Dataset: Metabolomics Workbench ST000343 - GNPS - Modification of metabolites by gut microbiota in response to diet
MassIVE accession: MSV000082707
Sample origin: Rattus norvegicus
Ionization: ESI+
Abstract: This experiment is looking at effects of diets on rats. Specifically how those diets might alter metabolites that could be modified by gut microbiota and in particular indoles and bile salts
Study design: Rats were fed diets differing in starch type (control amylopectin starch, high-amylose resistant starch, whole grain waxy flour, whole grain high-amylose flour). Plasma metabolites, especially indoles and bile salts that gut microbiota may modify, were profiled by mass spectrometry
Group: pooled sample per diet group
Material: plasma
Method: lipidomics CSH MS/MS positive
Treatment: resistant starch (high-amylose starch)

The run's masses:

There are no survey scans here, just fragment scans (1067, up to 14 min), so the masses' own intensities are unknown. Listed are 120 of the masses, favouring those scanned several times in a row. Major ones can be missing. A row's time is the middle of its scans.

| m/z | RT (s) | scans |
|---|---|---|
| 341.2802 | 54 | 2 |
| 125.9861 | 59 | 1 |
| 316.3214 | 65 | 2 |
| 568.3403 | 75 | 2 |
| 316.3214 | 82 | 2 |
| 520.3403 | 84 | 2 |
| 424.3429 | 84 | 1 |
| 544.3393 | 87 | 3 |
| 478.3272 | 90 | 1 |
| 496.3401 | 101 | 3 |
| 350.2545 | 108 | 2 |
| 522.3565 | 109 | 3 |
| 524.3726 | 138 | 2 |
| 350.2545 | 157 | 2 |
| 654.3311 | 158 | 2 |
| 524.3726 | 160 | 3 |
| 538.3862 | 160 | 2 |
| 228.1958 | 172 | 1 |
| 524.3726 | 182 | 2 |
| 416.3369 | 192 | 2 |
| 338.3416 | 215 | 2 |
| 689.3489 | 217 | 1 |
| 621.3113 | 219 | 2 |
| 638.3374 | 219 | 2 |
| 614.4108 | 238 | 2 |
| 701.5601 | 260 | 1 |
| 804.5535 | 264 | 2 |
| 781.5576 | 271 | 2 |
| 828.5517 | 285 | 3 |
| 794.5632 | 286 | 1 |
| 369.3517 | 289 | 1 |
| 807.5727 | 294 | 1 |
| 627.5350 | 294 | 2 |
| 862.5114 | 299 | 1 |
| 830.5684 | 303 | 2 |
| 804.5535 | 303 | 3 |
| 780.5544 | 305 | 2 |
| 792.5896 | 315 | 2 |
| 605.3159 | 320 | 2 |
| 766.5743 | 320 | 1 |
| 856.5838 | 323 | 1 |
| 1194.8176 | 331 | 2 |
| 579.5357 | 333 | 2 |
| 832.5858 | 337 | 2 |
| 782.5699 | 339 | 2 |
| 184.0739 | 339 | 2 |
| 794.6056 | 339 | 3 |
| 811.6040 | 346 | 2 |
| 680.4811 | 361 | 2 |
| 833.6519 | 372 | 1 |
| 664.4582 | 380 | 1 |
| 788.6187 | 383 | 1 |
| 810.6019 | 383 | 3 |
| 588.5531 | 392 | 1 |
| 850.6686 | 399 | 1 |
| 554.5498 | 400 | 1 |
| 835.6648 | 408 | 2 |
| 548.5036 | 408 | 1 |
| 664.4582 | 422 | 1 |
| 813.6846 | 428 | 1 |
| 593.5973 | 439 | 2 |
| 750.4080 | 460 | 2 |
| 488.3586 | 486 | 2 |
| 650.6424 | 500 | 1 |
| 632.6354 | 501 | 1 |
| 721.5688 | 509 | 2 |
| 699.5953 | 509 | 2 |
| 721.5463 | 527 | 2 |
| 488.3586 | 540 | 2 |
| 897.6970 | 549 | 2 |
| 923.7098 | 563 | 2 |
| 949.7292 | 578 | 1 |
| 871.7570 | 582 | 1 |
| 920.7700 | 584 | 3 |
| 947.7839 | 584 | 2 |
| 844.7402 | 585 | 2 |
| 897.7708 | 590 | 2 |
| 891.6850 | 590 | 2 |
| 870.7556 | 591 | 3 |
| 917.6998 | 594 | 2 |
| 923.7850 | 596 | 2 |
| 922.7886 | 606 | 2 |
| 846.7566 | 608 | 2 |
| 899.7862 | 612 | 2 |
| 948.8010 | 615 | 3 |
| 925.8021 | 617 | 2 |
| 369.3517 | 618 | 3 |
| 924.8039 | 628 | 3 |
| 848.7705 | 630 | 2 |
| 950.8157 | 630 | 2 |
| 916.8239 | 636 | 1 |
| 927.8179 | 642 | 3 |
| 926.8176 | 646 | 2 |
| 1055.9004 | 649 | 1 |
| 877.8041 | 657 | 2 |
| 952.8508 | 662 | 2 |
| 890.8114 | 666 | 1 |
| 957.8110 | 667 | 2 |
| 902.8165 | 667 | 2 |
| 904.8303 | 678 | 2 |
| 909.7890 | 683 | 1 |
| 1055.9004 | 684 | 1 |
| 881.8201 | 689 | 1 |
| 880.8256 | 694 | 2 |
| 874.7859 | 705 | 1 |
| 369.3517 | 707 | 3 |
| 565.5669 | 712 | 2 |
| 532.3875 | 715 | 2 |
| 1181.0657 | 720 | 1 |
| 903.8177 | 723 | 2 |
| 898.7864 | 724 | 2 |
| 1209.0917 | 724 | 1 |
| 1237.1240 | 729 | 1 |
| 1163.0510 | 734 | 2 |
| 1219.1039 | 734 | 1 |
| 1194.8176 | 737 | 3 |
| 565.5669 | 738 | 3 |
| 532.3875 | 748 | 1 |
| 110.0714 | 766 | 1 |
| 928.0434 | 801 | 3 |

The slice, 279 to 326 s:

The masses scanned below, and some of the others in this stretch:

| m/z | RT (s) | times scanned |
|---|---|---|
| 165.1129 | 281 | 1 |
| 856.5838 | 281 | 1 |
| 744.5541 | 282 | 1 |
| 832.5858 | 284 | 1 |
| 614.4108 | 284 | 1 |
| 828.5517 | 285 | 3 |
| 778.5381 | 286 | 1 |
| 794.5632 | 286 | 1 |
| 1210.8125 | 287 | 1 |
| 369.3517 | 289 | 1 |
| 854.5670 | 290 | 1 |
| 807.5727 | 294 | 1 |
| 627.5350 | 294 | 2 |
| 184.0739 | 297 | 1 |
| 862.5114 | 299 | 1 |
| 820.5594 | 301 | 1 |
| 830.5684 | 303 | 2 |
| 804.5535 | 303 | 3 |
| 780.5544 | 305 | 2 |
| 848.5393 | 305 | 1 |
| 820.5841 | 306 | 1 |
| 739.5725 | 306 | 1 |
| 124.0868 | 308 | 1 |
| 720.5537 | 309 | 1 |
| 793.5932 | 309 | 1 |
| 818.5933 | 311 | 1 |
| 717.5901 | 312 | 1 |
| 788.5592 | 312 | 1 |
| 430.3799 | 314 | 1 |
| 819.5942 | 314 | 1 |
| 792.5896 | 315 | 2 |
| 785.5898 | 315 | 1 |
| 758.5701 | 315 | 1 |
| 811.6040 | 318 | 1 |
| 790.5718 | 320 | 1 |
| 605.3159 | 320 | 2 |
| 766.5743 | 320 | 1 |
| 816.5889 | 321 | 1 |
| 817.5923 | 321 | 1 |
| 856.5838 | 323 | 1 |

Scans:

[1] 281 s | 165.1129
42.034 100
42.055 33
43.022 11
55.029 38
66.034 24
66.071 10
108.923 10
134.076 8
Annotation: By mass alone: 66.034 C4H4N+, 55.029 C2H3N2+, 42.034 C2H4N+.

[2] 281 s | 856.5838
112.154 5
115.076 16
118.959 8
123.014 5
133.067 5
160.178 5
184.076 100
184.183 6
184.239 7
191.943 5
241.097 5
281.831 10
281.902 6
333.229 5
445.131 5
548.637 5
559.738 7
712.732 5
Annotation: Likely formula C50H82NO8P ([M+H]+, ion C50H83NO8P+). Estimated probability 0.73.
Annotated peaks:
115.076 C6H11O2+
184.076 C12H10NO+

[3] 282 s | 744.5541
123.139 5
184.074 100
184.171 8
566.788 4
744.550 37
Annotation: Composition C41H79NO8P+; not identified further.

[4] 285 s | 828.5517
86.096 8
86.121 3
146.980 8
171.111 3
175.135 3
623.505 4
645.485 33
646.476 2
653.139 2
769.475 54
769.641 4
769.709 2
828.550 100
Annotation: Likely formula C46H80NO8P ([M+Na]+, ion C46H80NNaO8P+). Estimated probability 0.84. Class: Glycerophospholipids.
Annotated peaks:
86.096 C5H12N+
646.476 C33H70NNaO7P+ (C13H10O lost)
769.475 C43H71NaO8P+ (C3H9N lost)
828.550 C46H80NNaO8P+ precursor

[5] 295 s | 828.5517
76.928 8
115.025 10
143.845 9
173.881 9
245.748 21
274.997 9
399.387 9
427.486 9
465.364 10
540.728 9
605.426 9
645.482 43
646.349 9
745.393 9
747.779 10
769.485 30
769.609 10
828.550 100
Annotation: Tentatively the lipid PC O-38:7;O (C46H80NO8P, [M+Na]+).

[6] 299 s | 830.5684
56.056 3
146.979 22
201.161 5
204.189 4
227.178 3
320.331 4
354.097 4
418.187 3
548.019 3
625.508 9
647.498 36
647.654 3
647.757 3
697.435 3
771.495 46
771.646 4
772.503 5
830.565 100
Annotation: Best ion formula, uncertain: C46H82NNaO8P+.

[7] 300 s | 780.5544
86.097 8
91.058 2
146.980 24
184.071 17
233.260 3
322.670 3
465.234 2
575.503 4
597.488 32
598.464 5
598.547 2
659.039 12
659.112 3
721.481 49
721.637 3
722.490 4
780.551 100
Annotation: Probably PC 36:5, C44H79NO8P, as [M]+. This scan alone may not settle the call. Estimated probability 0.72.
Annotated peaks:
86.097 C5H12N+
575.503 C37H67O4+
721.481 C41H70O8P+ (C3H9N lost)
780.551 C44H79NO8P+ precursor

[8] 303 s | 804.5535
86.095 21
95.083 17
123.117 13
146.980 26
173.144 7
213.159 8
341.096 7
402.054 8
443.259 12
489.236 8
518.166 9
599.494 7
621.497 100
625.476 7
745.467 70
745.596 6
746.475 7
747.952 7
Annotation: Probably PC 36:4, C44H80NO8P, as [M+Na]+. Estimated probability 0.75.
Annotated peaks:
123.117 C9H15+
489.236 C25H39NaO6P+

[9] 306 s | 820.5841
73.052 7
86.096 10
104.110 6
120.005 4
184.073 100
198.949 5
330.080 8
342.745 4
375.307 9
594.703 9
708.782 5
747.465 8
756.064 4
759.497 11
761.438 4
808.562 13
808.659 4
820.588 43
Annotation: Best ion formula, uncertain: C47H83NO8P+. Estimated probability 0.75. Class: Glycerophospholipids.
Annotated peaks:
86.096 C5H12N+
184.073 C5H15NO4P+
820.588 C47H83NO8P+ precursor

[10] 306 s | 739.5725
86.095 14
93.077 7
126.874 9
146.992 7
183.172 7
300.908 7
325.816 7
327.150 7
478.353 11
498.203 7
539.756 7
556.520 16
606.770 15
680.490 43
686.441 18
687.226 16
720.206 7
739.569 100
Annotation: Best ion formula, uncertain: C40H81N2NaO6P+.

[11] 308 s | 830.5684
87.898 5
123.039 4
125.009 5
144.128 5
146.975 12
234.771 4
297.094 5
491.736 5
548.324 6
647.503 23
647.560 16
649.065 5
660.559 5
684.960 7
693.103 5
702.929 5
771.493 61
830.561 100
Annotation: Best ion formula, uncertain: C46H82NNaO8P+. Estimated probability 0.65. Class: Glycerophospholipids.
Annotated peaks:
647.503 C43H67O4+
647.560 C41H75O5+ (C5H7NNaO3P lost)
771.493 C43H73NaO8P+ (C3H9N lost)
830.561 C46H82NNaO8P+ precursor

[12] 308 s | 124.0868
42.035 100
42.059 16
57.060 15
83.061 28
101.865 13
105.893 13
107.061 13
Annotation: Best ion formula, uncertain: C6H10N3+. This spectrum alone may not be enough to confirm it.

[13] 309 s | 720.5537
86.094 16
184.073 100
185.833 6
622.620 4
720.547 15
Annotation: phosphatidylcholine; PC 31:0; C39H78NO8P; [M+H]+.
Annotated peaks:
184.073 C5H15NO4P+
720.547 C39H79NO8P+ precursor

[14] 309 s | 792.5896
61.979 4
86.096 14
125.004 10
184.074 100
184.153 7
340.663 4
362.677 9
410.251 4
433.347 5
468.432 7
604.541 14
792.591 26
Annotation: ether phosphatidylcholine; PC O-38:6; C46H82NO7P; [M+H]+. Sum composition; the individual chains are not resolved.
Annotated peaks:
86.096 C5H12N+
433.347 C31H45O+
792.591 C46H83NO7P+ precursor

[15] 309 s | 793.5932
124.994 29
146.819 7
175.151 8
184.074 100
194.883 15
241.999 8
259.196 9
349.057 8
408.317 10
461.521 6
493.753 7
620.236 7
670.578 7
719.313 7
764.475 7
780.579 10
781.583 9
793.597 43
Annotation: Best ion formula, uncertain: C46H83NO7P+. What was isolated is the M+1 isotope of that ion.

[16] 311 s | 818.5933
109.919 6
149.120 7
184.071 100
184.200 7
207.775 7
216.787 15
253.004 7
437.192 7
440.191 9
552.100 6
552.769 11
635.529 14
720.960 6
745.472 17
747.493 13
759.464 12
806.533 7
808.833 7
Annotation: Best ion formula, uncertain: C44H85NO10P+. This scan alone may not settle the call.

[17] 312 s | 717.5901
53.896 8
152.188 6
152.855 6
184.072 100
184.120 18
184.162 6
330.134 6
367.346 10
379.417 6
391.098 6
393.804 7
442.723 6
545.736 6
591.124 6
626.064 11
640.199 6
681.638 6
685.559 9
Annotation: [M+H]+ of SM 35:1;O2, C40H81N2O6P (rule-based lipid annotation).
Annotated peaks:
184.072 C5H15NO4P+

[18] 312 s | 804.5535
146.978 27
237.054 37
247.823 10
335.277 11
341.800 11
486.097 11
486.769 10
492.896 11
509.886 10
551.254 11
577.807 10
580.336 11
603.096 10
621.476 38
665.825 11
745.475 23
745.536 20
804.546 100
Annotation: Best ion formula, uncertain: C44H80NNaO8P+. This scan alone may not settle the call.

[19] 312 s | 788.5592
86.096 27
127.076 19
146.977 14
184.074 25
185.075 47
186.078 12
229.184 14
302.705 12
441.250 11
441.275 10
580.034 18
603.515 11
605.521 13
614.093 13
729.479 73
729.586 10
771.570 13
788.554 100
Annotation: Best ion formula, uncertain: C44H80NNaO7P+. This spectrum alone may not be enough to confirm it.

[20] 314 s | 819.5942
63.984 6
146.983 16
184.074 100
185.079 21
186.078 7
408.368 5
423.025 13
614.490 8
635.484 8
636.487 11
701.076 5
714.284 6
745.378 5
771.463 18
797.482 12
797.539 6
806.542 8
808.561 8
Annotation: Best ion formula, uncertain: C44H85NO10P+. What was isolated is the M+1 isotope of that ion.

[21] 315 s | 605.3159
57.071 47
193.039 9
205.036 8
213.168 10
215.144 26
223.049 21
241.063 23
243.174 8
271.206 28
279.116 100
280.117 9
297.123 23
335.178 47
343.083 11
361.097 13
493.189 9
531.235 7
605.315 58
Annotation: Composition C33H51O6P2+; not identified further. This scan alone may not settle the call.

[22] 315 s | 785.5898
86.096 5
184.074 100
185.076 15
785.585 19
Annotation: Tentatively the lipid PC 36:3 (C44H82NO8P, [M+H]+). What was isolated is the M+1 isotope of that ion. Estimated probability 0.53.

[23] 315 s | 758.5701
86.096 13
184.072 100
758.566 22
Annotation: PC 34:2, C42H80NO8P, [M+H]+; phosphatidylcholine by its class-specific fragments.
Annotated peaks:
86.096 C5H12N+
184.072 C5H15NO4P+
758.566 C42H81NO8P+ precursor

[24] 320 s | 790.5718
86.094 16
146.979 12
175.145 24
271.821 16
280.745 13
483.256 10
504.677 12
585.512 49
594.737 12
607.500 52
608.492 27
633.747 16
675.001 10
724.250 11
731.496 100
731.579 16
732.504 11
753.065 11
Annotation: Probably PC O-36:4, C44H82NO7P, as [M+Na]+. Estimated probability 0.75.
Annotated peaks:
731.496 C41H73NaO7P+ (C3H9N lost)
732.504 C41H74NaO7P+•

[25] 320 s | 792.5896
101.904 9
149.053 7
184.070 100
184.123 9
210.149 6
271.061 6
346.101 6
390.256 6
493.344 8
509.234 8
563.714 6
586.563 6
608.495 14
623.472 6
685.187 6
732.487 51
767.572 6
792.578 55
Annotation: Best ion formula, uncertain: C46H83NO7P+.

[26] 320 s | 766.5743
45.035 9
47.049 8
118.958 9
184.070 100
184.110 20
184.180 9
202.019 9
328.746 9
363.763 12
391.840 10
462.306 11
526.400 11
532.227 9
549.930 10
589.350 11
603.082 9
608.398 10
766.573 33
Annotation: Best ion formula, uncertain: C44H81NO7P+.

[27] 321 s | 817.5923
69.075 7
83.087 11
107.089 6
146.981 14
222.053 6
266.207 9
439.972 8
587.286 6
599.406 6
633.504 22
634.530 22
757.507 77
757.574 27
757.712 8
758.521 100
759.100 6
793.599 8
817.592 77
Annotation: Tentatively the lipid PC O-38:5 (C46H84NO7P, [M+Na]+). What was isolated is the M+1 isotope of that ion. Estimated probability 0.60.

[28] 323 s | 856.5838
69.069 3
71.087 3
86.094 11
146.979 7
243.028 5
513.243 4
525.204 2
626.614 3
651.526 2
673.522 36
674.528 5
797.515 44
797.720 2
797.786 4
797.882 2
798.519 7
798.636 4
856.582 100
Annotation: Best ion formula, uncertain: C48H84NNaO8P+.

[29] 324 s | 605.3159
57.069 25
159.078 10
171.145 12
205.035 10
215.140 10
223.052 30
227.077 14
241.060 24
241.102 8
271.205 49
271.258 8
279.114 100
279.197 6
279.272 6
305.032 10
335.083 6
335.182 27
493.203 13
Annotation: [M+H]+ of C33H50O6P2; probably Bis (2,4-di-tert-butylphenyl) pentaerythritol diphosphite, CC(C)(C)c1ccc(OP2OCC3(CO2)COP(Oc2ccc(C(C)(C)C)cc2C(C)(C)C)OC3)c(C(C)(C)C)c1 or a near isomer.

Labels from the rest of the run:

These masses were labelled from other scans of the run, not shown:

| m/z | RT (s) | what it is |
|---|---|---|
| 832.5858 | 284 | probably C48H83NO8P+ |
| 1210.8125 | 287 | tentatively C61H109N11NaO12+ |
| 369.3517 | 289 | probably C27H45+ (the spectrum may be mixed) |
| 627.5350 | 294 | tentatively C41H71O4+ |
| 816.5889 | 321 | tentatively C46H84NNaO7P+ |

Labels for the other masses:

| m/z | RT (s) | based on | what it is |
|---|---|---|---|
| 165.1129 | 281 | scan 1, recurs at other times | no label (perhaps background, or a peak's tail) |
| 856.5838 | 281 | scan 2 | probably C50H82NO8P [M+H]+ |
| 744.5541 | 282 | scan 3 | probably C41H79NO8P+ |
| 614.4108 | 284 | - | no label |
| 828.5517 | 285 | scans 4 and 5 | tentatively PC O-38:7;O, C46H80NO8P [M+Na]+ |
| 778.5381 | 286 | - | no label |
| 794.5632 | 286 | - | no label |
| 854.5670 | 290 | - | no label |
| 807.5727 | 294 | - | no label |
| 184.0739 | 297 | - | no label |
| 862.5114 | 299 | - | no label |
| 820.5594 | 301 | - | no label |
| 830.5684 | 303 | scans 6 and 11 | tentatively C46H82NNaO8P+ |
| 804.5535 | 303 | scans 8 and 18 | likely PC 36:4, C44H80NO8P [M+Na]+ |
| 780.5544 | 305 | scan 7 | likely PC 36:5, C44H79NO8P [M]+ |
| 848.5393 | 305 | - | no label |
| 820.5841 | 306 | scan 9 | tentatively C47H83NO8P+ |
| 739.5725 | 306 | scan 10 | tentatively C40H81N2NaO6P+ |
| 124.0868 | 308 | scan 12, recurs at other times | tentatively C6H10N3+ (perhaps background, or a peak's tail) |
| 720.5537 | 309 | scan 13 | PC 31:0, C39H78NO8P [M+H]+ |
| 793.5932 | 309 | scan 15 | perhaps an isotope peak of C46H83NO7P+ |
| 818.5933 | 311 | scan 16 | tentatively C44H85NO10P+ |
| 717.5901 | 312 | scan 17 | SM 35:1;O2, C40H81N2O6P [M+H]+ |
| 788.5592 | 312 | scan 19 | tentatively C44H80NNaO7P+ |
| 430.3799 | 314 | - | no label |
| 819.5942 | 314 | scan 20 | perhaps an isotope peak of C44H85NO10P+ |
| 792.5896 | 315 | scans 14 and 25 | PC O-38:6, C46H82NO7P [M+H]+ |
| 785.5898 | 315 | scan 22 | perhaps an isotope peak of C44H83NO8P+ |
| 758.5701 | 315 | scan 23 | PC 34:2, C42H80NO8P [M+H]+ |
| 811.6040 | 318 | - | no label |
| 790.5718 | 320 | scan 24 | likely PC O-36:4, C44H82NO7P [M+Na]+ |
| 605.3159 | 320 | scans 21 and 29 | likely Bis (2,4-di-tert-butylphenyl) pentaerythritol diphosphite or an isomer, C33H50O6P2 [M+H]+, usually a lab contaminant |
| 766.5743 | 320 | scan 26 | tentatively C44H81NO7P+ |
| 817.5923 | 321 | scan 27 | perhaps an isotope peak of C46H84NNaO7P+ |
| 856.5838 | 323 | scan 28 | tentatively C48H84NNaO8P+ |